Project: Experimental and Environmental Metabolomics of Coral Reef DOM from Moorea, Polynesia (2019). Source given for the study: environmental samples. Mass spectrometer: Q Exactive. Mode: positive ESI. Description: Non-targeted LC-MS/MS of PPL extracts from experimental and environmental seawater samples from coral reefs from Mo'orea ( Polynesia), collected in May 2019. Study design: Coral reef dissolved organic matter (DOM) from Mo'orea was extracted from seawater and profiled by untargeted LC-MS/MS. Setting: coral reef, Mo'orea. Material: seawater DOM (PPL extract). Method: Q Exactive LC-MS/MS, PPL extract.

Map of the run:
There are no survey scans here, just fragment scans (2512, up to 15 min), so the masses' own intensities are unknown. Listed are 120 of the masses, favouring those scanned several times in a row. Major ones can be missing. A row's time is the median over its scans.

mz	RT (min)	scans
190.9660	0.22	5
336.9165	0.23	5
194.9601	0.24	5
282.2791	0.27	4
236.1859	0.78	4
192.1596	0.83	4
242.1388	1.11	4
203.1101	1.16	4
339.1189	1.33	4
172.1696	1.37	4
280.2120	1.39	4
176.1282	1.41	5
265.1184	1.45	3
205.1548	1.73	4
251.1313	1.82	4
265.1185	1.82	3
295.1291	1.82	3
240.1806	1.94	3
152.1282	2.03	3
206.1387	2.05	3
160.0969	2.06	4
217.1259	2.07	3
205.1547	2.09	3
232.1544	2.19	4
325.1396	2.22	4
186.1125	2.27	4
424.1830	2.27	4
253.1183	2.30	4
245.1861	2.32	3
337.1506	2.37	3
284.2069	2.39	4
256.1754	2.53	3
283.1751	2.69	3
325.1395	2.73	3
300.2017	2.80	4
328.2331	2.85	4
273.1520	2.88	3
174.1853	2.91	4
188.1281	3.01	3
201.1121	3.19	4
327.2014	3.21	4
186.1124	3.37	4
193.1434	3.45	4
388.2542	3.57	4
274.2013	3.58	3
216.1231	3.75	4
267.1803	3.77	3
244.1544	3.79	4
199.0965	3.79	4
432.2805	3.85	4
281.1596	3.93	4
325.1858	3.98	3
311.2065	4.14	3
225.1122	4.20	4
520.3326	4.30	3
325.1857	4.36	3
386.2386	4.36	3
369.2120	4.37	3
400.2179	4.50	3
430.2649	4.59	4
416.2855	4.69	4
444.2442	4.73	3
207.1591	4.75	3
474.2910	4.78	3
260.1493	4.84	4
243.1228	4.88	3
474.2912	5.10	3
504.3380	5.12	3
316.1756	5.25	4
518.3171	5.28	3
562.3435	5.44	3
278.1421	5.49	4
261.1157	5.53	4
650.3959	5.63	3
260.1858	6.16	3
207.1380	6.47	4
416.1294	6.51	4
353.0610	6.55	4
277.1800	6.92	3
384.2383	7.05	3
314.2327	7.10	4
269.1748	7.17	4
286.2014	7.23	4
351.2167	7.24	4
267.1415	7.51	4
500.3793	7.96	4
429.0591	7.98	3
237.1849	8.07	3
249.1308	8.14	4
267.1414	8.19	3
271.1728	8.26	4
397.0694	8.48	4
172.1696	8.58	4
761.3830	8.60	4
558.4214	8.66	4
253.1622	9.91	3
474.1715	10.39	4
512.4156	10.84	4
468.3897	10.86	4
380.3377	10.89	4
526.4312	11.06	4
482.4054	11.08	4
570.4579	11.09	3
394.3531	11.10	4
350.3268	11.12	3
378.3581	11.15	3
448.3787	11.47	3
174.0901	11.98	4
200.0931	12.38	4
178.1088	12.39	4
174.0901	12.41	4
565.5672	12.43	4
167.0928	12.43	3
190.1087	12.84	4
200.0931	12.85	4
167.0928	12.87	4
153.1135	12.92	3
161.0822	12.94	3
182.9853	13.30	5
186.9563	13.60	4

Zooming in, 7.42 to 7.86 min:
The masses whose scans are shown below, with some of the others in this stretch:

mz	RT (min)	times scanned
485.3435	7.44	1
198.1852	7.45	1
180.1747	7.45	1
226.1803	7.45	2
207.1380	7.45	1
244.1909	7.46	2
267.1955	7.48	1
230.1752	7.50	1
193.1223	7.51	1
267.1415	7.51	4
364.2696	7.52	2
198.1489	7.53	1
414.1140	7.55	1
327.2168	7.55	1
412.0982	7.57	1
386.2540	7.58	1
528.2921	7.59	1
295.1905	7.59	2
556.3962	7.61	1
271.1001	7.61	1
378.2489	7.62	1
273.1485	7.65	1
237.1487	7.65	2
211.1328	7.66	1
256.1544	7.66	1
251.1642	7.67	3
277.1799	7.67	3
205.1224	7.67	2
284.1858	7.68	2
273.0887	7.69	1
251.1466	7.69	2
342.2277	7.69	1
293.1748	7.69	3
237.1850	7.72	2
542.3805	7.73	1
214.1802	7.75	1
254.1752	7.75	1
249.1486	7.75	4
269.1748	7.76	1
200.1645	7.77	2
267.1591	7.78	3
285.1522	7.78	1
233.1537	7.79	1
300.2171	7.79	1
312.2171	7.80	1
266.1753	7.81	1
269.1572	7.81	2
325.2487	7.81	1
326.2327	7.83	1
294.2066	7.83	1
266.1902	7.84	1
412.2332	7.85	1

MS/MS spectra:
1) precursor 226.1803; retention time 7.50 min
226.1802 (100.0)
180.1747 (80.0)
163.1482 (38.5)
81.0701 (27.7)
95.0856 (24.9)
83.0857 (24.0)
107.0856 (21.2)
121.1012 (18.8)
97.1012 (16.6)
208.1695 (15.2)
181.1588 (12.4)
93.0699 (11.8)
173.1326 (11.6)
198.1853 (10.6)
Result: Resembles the [M+H-H2O]+ spectrum of Brassylic acid (O=C(O)CCCCCCCCCCCC(=O)O, m/z 227.1642); the precursor differs by +HN -O. Ion formula C13H24NO2+. Most simply O replaced by NH (such as acid to amide), position undetermined. The link is tentative.
Assigned peaks:
226.1802: precursor
208.1695: C13H22NO+
181.1588: C12H21O+
180.1747: C12H22N+
173.1326: C13H17+
163.1482: C12H19+
121.1012: C9H13+
107.0856: C8H11+
97.1012: C7H13+
95.0856: C7H11+
93.0699: C7H9+
83.0857: C6H11+
81.0701: C6H9+

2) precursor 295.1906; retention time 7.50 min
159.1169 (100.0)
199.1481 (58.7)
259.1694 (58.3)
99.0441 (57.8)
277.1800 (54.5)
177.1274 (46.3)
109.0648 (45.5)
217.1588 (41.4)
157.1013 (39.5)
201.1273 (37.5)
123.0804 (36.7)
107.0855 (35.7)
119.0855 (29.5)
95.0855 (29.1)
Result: The ion is C17H27O4+.
Assigned peaks:
277.1800: C17H25O3+
259.1694: C17H23O2+
217.1588: C15H21O+
201.1273: C14H17O+
199.1481: C15H19+
177.1274: C12H17O+
159.1169: C12H15+
157.1013: C12H13+
123.0804: C8H11O+
119.0855: C9H11+
109.0648: C7H9O+
107.0855: C8H11+
99.0441: C5H7O2+
95.0855: C7H11+

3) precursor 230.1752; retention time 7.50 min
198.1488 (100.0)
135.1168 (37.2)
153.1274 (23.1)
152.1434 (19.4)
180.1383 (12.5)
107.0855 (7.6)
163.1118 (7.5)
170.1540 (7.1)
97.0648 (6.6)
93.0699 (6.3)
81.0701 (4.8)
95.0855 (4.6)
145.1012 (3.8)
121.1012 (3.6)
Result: Likely formula C12H23NO3 ([M+H]+, ion C12H24NO3+).
Assigned peaks:
198.1488: C11H20NO2+
180.1383: C11H18NO+
170.1540: C10H20NO+
163.1118: C11H15O+
153.1274: C10H17O+
152.1434: C10H18N+
135.1168: C10H15+
107.0855: C8H11+
97.0648: C6H9O+
95.0855: C7H11+
93.0699: C7H9+
81.0701: C6H9+

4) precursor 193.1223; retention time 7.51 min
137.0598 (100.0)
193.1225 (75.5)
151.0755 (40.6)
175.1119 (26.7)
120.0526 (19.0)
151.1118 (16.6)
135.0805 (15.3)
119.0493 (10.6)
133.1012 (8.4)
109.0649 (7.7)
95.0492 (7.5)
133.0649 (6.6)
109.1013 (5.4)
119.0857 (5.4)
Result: The ion is C12H17O2+.
Assigned peaks:
193.1225: precursor
175.1119: C12H15O+
151.1118: C10H15O+
151.0755: C9H11O2+
137.0598: C8H9O2+
135.0805: C9H11O+
133.1012: C10H13+
133.0649: C9H9O+
119.0857: C9H11+
119.0493: C8H7O+
109.1013: C8H13+
109.0649: C7H9O+
95.0492: C6H7O+

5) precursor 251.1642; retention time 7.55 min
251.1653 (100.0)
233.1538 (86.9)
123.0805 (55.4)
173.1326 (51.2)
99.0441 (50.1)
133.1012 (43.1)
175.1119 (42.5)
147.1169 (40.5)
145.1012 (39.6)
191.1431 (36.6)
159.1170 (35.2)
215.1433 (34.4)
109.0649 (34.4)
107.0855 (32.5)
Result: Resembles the [M+H]+ spectrum of Damsin (C=C1C(=O)OC2C1CCC(C)C1CCC(=O)C12C, m/z 249.1485); the precursor differs by +H2. Likely C15H22O3, observed as [M+H]+. The link is tentative.
Assigned peaks:
251.1653: precursor
233.1538: C15H21O2+
215.1433: C15H19O+
191.1431: C13H19O+
175.1119: C12H15O+
173.1326: C13H17+
159.1170: C12H15+
147.1169: C11H15+
145.1012: C11H13+
133.1012: C10H13+
123.0805: C8H11O+
109.0649: C7H9O+
107.0855: C8H11+

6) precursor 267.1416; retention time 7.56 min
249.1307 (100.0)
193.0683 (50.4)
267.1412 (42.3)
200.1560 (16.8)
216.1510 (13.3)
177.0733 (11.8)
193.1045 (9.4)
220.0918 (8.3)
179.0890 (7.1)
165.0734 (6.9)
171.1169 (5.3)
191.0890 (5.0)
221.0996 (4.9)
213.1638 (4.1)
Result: The ion is C15H23O2S+.
Assigned peaks:
267.1412: precursor
249.1307: C15H21OS+
221.0996: C13H17OS+
216.1510: C15H20O+•
200.1560: C15H20+•
193.1045: C12H17S+
193.0683: C11H13OS+
191.0890: C12H15S+
179.0890: C11H15S+
177.0733: C11H13S+
171.1169: C13H15+
165.0734: C10H13S+

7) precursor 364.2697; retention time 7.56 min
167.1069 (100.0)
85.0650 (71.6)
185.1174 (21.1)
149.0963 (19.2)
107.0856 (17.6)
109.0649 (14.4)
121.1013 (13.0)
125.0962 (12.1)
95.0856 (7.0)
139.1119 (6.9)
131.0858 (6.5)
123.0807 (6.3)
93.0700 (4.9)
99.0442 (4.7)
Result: Likely formula C18H34O6 ([M+NH4]+, ion C18H38NO6+).
Assigned peaks:
185.1174: C10H17O3+
167.1069: C10H15O2+
149.0963: C10H13O+
139.1119: C9H15O+
131.0858: C10H11+
125.0962: C8H13O+
123.0807: C8H11O+
121.1013: C9H13+
109.0649: C7H9O+
107.0856: C8H11+
99.0442: C5H7O2+
95.0856: C7H11+
93.0700: C7H9+
85.0650: C5H9O+

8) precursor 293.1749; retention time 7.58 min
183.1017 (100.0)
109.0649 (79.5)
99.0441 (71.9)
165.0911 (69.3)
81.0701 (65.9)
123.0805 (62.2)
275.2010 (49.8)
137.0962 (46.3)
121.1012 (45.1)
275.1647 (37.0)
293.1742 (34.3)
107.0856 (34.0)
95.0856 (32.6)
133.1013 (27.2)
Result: The ion is C17H25O4+.
Assigned peaks:
293.1742: precursor
275.1647: C17H23O3+
183.1017: C10H15O3+
165.0911: C10H13O2+
137.0962: C9H13O+
133.1013: C10H13+
123.0805: C8H11O+
121.1012: C9H13+
109.0649: C7H9O+
107.0856: C8H11+
99.0441: C5H7O2+
95.0856: C7H11+
81.0701: C6H9+

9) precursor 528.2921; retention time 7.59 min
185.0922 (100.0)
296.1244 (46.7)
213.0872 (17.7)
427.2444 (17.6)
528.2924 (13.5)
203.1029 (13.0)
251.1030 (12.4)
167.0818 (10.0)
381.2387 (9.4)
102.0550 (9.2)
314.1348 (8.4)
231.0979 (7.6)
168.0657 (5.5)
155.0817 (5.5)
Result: Ion formula probably C25H42N3O9+.
Assigned peaks:
528.2924: precursor
427.2444: C21H35N2O7+
381.2387: C20H33N2O5+
314.1348: C13H20N3O6+
296.1244: C13H18N3O5+
251.1030: C12H15N2O4+
231.0979: C9H15N2O5+
213.0872: C9H13N2O4+
203.1029: C8H15N2O4+
185.0922: C8H13N2O3+
168.0657: C8H10NO3+
167.0818: C8H11N2O2+
155.0817: C7H11N2O2+
102.0550: C4H8NO2+

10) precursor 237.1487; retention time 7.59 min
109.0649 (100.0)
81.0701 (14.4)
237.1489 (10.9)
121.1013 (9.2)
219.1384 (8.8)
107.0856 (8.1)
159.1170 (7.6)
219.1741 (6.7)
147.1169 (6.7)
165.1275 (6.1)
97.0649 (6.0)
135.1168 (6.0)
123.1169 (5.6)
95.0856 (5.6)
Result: The ion is C14H21O3+.
Assigned peaks:
237.1489: precursor
219.1384: C14H19O2+
165.1275: C11H17O+
159.1170: C12H15+
147.1169: C11H15+
135.1168: C10H15+
123.1169: C9H15+
121.1013: C9H13+
109.0649: C7H9O+
107.0856: C8H11+
97.0649: C6H9O+
95.0856: C7H11+
81.0701: C6H9+

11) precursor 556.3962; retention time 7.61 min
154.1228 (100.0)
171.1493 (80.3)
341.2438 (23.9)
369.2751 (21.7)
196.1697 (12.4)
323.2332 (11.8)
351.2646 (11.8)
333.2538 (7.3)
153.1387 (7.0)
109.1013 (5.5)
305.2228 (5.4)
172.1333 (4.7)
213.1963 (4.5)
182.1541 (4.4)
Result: Likely formula C29H53N3O7 ([M+H]+, ion C29H54N3O7+).
Assigned peaks:
369.2751: C20H37N2O4+
351.2646: C20H35N2O3+
341.2438: C18H33N2O4+
333.2538: C20H33N2O2+
323.2332: C18H31N2O3+
305.2228: C18H29N2O2+
213.1963: C12H25N2O+
196.1697: C12H22NO+
182.1541: C11H20NO+
172.1333: C9H18NO2+
171.1493: C9H19N2O+
154.1228: C9H16NO+
153.1387: C9H17N2+
109.1013: C8H13+

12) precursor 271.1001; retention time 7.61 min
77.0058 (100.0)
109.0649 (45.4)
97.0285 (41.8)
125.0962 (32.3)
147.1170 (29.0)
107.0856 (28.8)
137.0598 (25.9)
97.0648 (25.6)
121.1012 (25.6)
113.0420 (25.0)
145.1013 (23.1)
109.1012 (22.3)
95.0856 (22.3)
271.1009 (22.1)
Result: Formula candidates: C13H19O4S+, score 0.69. The first would be C13H18O4S as [M+H]+. Under C13H19O4S+: assigned product ions: 147.1170 C11H15+, 145.1013 C11H13+, 137.0598 C8H9O2+, 125.0962 C8H13O+, 121.1012 C9H13+, 113.0420 C6H9S+, 109.1012 C8H13+, 109.0649 C7H9O+, 107.0856 C8H11+, 97.0648 C6H9O+, 97.0285 C5H5O2+, 95.0856 C7H11+, 77.0058 C2H5OS+.

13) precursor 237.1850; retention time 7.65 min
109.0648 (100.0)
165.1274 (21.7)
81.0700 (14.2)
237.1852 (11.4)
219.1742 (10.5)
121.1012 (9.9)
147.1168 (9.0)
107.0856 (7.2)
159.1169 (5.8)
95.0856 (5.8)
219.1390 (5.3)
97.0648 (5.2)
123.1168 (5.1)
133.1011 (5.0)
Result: The ion is C15H25O2+.
Assigned peaks:
237.1852: precursor
219.1742: C15H23O+
165.1274: C11H17O+
159.1169: C12H15+
147.1168: C11H15+
133.1011: C10H13+
123.1168: C9H15+
121.1012: C9H13+
109.0648: C7H9O+
107.0856: C8H11+
97.0648: C6H9O+
95.0856: C7H11+
81.0700: C6H9+

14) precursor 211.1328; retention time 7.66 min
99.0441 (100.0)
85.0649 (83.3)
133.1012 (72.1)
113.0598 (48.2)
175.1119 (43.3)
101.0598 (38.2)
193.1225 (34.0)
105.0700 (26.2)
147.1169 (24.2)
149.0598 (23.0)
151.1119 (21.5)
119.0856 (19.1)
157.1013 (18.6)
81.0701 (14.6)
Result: The ion is C12H19O3+.
Assigned peaks:
193.1225: C12H17O2+
175.1119: C12H15O+
157.1013: C12H13+
151.1119: C10H15O+
149.0598: C9H9O2+
147.1169: C11H15+
133.1012: C10H13+
119.0856: C9H11+
113.0598: C6H9O2+
105.0700: C8H9+
101.0598: C5H9O2+
99.0441: C5H7O2+
85.0649: C5H9O+
81.0701: C6H9+

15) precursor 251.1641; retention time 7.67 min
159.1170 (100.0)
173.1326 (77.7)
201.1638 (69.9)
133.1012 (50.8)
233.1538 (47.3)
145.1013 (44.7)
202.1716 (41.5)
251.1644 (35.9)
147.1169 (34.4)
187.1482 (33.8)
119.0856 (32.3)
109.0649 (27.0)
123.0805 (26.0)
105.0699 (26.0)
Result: Likely formula C15H22O3 ([M+H]+, ion C15H23O3+).
Assigned peaks:
251.1644: precursor
233.1538: C15H21O2+
187.1482: C14H19+
173.1326: C13H17+
159.1170: C12H15+
147.1169: C11H15+
145.1013: C11H13+
133.1012: C10H13+
123.0805: C8H11O+
119.0856: C9H11+
109.0649: C7H9O+
105.0699: C8H9+

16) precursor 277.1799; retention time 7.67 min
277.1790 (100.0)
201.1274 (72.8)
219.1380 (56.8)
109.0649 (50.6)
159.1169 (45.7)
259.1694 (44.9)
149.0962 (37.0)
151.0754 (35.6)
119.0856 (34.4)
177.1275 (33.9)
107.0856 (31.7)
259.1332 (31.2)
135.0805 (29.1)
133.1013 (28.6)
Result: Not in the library, but it fragments like 7alpha-Hydroxydehydrocostus lactone (C=C1CCC2(O)C(=C)C(=O)OC2C2C(=C)CCC12) offset by +30.0470 = +C2H6. Ion C17H25O3+, neutral C17H24O3. The scaffold is a hypothesis.
Assigned peaks:
277.1790: precursor
259.1694: C17H23O2+
219.1380: C14H19O2+
201.1274: C14H17O+
177.1275: C12H17O+
159.1169: C12H15+
149.0962: C10H13O+
135.0805: C9H11O+
133.1013: C10H13+
119.0856: C9H11+
109.0649: C7H9O+
107.0856: C8H11+

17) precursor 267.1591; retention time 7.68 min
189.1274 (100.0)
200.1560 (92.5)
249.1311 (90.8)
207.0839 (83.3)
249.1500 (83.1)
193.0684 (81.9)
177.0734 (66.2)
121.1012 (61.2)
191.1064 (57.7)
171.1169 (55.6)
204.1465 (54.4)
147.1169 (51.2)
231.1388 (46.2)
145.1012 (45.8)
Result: The ion is C15H23O4+.
Assigned peaks:
231.1388: C15H19O2+
191.1064: C12H15O2+
189.1274: C13H17O+
171.1169: C13H15+
147.1169: C11H15+
145.1012: C11H13+
121.1012: C9H13+

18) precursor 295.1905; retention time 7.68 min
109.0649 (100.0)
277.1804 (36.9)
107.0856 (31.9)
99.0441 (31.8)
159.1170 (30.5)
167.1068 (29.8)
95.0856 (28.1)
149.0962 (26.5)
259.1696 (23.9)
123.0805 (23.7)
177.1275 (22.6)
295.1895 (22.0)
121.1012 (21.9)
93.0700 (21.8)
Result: Likely formula C17H26O4 ([M+H]+, ion C17H27O4+).
Assigned peaks:
295.1895: precursor
277.1804: C17H25O3+
259.1696: C17H23O2+
177.1275: C12H17O+
167.1068: C10H15O2+
159.1170: C12H15+
149.0962: C10H13O+
123.0805: C8H11O+
121.1012: C9H13+
109.0649: C7H9O+
107.0856: C8H11+
99.0441: C5H7O2+
95.0856: C7H11+
93.0700: C7H9+

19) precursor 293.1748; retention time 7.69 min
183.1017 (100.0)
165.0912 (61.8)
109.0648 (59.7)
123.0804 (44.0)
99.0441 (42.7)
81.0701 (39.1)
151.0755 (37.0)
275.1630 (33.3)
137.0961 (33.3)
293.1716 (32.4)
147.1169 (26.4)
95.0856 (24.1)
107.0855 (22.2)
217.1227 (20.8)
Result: The ion is C17H25O4+.
Assigned peaks:
293.1716: precursor
217.1227: C14H17O2+
183.1017: C10H15O3+
165.0912: C10H13O2+
151.0755: C9H11O2+
147.1169: C11H15+
137.0961: C9H13O+
123.0804: C8H11O+
109.0648: C7H9O+
107.0855: C8H11+
99.0441: C5H7O2+
95.0856: C7H11+
81.0701: C6H9+

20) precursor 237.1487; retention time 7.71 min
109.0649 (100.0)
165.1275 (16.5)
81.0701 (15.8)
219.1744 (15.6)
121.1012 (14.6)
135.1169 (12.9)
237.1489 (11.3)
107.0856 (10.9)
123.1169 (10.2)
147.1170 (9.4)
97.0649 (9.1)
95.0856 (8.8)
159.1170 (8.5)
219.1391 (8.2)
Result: The ion is C14H21O3+.
Assigned peaks:
237.1489: precursor
219.1391: C14H19O2+
165.1275: C11H17O+
159.1170: C12H15+
147.1170: C11H15+
135.1169: C10H15+
123.1169: C9H15+
121.1012: C9H13+
109.0649: C7H9O+
107.0856: C8H11+
97.0649: C6H9O+
95.0856: C7H11+
81.0701: C6H9+

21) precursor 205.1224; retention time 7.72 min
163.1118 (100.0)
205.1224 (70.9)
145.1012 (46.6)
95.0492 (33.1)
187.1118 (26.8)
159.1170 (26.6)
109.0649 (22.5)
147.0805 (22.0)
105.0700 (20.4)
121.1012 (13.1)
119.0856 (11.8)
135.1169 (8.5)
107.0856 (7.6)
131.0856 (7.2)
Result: The ion is C13H17O2+.
Assigned peaks:
205.1224: precursor
187.1118: C13H15O+
163.1118: C11H15O+
159.1170: C12H15+
147.0805: C10H11O+
145.1012: C11H13+
135.1169: C10H15+
131.0856: C10H11+
121.1012: C9H13+
119.0856: C9H11+
109.0649: C7H9O+
107.0856: C8H11+
105.0700: C8H9+
95.0492: C6H7O+

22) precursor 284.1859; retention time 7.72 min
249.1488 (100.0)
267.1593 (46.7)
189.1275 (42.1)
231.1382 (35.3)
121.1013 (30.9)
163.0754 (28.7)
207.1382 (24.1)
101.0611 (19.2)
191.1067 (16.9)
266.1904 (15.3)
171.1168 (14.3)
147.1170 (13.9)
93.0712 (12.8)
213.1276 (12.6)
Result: Likely formula C15H22O4 ([M+NH4]+, ion C15H26NO4+).
Assigned peaks:
267.1593: C15H23O4+
249.1488: C15H21O3+
231.1382: C15H19O2+
213.1276: C15H17O+
207.1382: C13H19O2+
191.1067: C12H15O2+
189.1275: C13H17O+
171.1168: C13H15+
147.1170: C11H15+
121.1013: C9H13+

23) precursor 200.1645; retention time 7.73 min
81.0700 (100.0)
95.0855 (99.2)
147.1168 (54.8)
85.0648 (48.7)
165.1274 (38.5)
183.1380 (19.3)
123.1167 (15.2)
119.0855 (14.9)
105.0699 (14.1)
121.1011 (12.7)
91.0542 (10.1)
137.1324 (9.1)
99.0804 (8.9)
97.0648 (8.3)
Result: The ion is C11H22NO2+.
Assigned peaks:
183.1380: C11H19O2+
165.1274: C11H17O+
147.1168: C11H15+
137.1324: C10H17+
123.1167: C9H15+
121.1011: C9H13+
119.0855: C9H11+
105.0699: C8H9+
99.0804: C6H11O+
97.0648: C6H9O+
95.0855: C7H11+
91.0542: C7H7+
85.0648: C5H9O+
81.0700: C6H9+

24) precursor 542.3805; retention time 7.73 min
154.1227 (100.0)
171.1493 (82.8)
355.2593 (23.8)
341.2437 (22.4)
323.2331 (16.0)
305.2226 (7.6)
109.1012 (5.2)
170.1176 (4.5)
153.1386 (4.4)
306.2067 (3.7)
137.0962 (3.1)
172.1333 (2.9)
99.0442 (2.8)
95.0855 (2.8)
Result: Ion formula probably C28H52N3O7+.
Assigned peaks:
355.2593: C19H35N2O4+
341.2437: C18H33N2O4+
323.2331: C18H31N2O3+
305.2226: C18H29N2O2+
171.1493: C9H19N2O+
170.1176: C9H16NO2+
154.1227: C9H16NO+
153.1386: C9H17N2+
109.1012: C8H13+

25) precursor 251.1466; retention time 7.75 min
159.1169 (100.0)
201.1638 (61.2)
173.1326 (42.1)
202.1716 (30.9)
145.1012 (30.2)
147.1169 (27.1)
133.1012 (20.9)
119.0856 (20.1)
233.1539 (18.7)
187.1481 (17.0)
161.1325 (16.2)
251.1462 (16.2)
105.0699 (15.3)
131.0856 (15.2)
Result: Ion formula probably C15H23OS+.
Assigned peaks:
251.1462: precursor
202.1716: C15H22+•
201.1638: C15H21+
187.1481: C14H19+
173.1326: C13H17+
161.1325: C12H17+
159.1169: C12H15+
147.1169: C11H15+
145.1012: C11H13+
133.1012: C10H13+
131.0856: C10H11+
119.0856: C9H11+
105.0699: C8H9+

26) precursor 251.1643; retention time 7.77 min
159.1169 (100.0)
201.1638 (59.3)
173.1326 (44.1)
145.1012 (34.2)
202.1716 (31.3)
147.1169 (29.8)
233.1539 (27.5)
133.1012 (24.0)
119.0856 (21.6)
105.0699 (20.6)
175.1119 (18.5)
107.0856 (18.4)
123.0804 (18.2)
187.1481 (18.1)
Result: Likely formula C15H22O3 ([M+H]+, ion C15H23O3+).
Assigned peaks:
233.1539: C15H21O2+
187.1481: C14H19+
175.1119: C12H15O+
173.1326: C13H17+
159.1169: C12H15+
147.1169: C11H15+
145.1012: C11H13+
133.1012: C10H13+
123.0804: C8H11O+
119.0856: C9H11+
107.0856: C8H11+
105.0699: C8H9+

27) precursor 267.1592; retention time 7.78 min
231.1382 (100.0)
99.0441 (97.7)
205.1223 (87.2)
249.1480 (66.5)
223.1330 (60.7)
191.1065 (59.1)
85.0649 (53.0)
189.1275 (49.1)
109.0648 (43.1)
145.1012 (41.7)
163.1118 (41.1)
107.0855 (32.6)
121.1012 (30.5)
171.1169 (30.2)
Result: The ion is C15H23O4+.
Assigned peaks:
249.1480: C15H21O3+
231.1382: C15H19O2+
223.1330: C13H19O3+
205.1223: C13H17O2+
191.1065: C12H15O2+
189.1275: C13H17O+
171.1169: C13H15+
163.1118: C11H15O+
145.1012: C11H13+
121.1012: C9H13+
109.0648: C7H9O+
107.0855: C8H11+
99.0441: C5H7O2+
85.0649: C5H9O+

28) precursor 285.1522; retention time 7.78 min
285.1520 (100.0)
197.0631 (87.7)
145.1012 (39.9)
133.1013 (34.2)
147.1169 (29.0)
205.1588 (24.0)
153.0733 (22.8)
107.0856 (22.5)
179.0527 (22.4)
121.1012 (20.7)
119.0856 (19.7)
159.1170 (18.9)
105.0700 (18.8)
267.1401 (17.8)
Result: Likely formula C15H24O3S ([M+H]+, ion C15H25O3S+). This scan alone may not settle the call.
Assigned peaks:
285.1520: precursor
205.1588: C14H21O+
197.0631: C10H13O2S+
159.1170: C12H15+
153.0733: C9H13S+
147.1169: C11H15+
145.1012: C11H13+
133.1013: C10H13+
121.1012: C9H13+
119.0856: C9H11+
107.0856: C8H11+
105.0700: C8H9+

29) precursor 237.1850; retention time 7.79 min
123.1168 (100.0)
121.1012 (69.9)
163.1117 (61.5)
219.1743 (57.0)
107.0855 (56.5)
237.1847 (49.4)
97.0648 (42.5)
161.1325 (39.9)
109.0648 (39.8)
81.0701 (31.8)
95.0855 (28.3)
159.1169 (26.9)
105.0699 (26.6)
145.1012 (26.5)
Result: The ion is C15H25O2+.
Assigned peaks:
237.1847: precursor
219.1743: C15H23O+
163.1117: C11H15O+
161.1325: C12H17+
159.1169: C12H15+
123.1168: C9H15+
121.1012: C9H13+
109.0648: C7H9O+
107.0855: C8H11+
105.0699: C8H9+
97.0648: C6H9O+
95.0855: C7H11+
81.0701: C6H9+

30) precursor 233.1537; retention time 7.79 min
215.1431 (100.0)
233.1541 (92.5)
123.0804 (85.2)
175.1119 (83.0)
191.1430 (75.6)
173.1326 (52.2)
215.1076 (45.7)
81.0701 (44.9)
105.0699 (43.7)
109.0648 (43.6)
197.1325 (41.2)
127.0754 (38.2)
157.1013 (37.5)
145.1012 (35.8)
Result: The ion is C15H21O2+.
Assigned peaks:
233.1541: precursor
215.1431: C15H19O+
197.1325: C15H17+
191.1430: C13H19O+
175.1119: C12H15O+
173.1326: C13H17+
157.1013: C12H13+
145.1012: C11H13+
127.0754: C7H11O2+
123.0804: C8H11O+
109.0648: C7H9O+
105.0699: C8H9+
81.0701: C6H9+

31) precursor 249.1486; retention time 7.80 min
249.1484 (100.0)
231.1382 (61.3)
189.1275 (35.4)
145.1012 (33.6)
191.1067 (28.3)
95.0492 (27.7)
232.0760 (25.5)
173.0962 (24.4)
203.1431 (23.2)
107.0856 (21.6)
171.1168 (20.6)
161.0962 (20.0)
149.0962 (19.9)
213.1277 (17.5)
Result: The ion is C15H21O3+.
Assigned peaks:
249.1484: precursor
231.1382: C15H19O2+
213.1277: C15H17O+
203.1431: C14H19O+
191.1067: C12H15O2+
189.1275: C13H17O+
173.0962: C12H13O+
171.1168: C13H15+
161.0962: C11H13O+
149.0962: C10H13O+
145.1012: C11H13+
107.0856: C8H11+
95.0492: C6H7O+

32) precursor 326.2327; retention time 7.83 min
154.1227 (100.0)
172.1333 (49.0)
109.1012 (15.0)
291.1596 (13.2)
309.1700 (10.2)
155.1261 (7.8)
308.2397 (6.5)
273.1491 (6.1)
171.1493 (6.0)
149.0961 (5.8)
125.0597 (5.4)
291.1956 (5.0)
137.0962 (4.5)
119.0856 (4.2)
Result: Likely formula C18H31NO4 ([M+H]+, ion C18H32NO4+).
Assigned peaks:
291.1956: C18H27O3+
172.1333: C9H18NO2+
154.1227: C9H16NO+
149.0961: C10H13O+
137.0962: C9H13O+
125.0597: C7H9O2+
119.0856: C9H11+
109.1012: C8H13+

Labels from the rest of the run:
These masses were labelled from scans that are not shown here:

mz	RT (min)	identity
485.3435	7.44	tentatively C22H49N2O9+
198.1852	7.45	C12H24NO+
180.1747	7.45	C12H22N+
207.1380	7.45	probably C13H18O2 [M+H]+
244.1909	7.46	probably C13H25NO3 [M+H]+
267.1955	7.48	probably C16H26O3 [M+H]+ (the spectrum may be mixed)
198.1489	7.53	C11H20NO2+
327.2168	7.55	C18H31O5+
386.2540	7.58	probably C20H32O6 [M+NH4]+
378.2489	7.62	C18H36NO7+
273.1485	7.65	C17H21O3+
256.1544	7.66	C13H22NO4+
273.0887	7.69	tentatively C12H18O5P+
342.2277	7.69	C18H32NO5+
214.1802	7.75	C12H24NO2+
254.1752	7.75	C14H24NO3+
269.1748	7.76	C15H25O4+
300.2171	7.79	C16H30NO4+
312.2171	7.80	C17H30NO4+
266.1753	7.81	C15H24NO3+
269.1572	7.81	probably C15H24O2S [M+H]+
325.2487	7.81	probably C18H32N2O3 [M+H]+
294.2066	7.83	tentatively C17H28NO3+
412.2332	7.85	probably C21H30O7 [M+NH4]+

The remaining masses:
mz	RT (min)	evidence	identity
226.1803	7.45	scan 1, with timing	probably [M+H-H2O]+ of the molecule that gives 244.1909 (C13H25NO3)
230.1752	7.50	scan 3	probably C12H23NO3 [M+H]+
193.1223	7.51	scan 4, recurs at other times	C12H17O2+ (perhaps background, or a peak's tail)
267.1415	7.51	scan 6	C15H23O2S+
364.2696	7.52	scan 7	probably C18H34O6 [M+NH4]+
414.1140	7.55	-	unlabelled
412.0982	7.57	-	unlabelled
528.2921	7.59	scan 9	tentatively C25H42N3O9+
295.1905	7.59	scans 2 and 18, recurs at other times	probably C17H26O4 [M+H]+ (perhaps background, or a peak's tail)
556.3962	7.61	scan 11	probably C29H53N3O7 [M+H]+
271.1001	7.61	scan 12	unlabelled
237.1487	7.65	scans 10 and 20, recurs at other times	C14H21O3+ (perhaps background, or a peak's tail)
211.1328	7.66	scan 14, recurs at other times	C12H19O3+ (perhaps background, or a peak's tail)
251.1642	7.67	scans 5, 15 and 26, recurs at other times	probably C15H22O3 [M+H]+ (perhaps background, or a peak's tail)
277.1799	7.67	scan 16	C17H25O3+
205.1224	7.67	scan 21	C13H17O2+
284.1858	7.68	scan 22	probably C15H22O4 [M+NH4]+
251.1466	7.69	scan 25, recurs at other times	tentatively C15H23OS+ (perhaps background, or a peak's tail)
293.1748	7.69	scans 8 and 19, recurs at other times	C17H25O4+ (perhaps background, or a peak's tail)
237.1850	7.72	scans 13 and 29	C15H25O2+
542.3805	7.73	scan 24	tentatively C28H52N3O7+
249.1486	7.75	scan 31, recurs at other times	C15H21O3+ (perhaps background, or a peak's tail)
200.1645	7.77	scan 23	C11H22NO2+
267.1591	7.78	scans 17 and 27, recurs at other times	C15H23O4+ (perhaps background, or a peak's tail)
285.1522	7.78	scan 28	probably C15H24O3S [M+H]+
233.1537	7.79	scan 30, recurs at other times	C15H21O2+ (perhaps background, or a peak's tail)
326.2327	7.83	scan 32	probably C18H31NO4 [M+H]+
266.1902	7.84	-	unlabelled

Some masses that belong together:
- At 7.46 min, 2 masses probably come from one molecule, C13H25NO3: 244.1909 [M+H]+ and 226.1803 [M+H-H2O]+.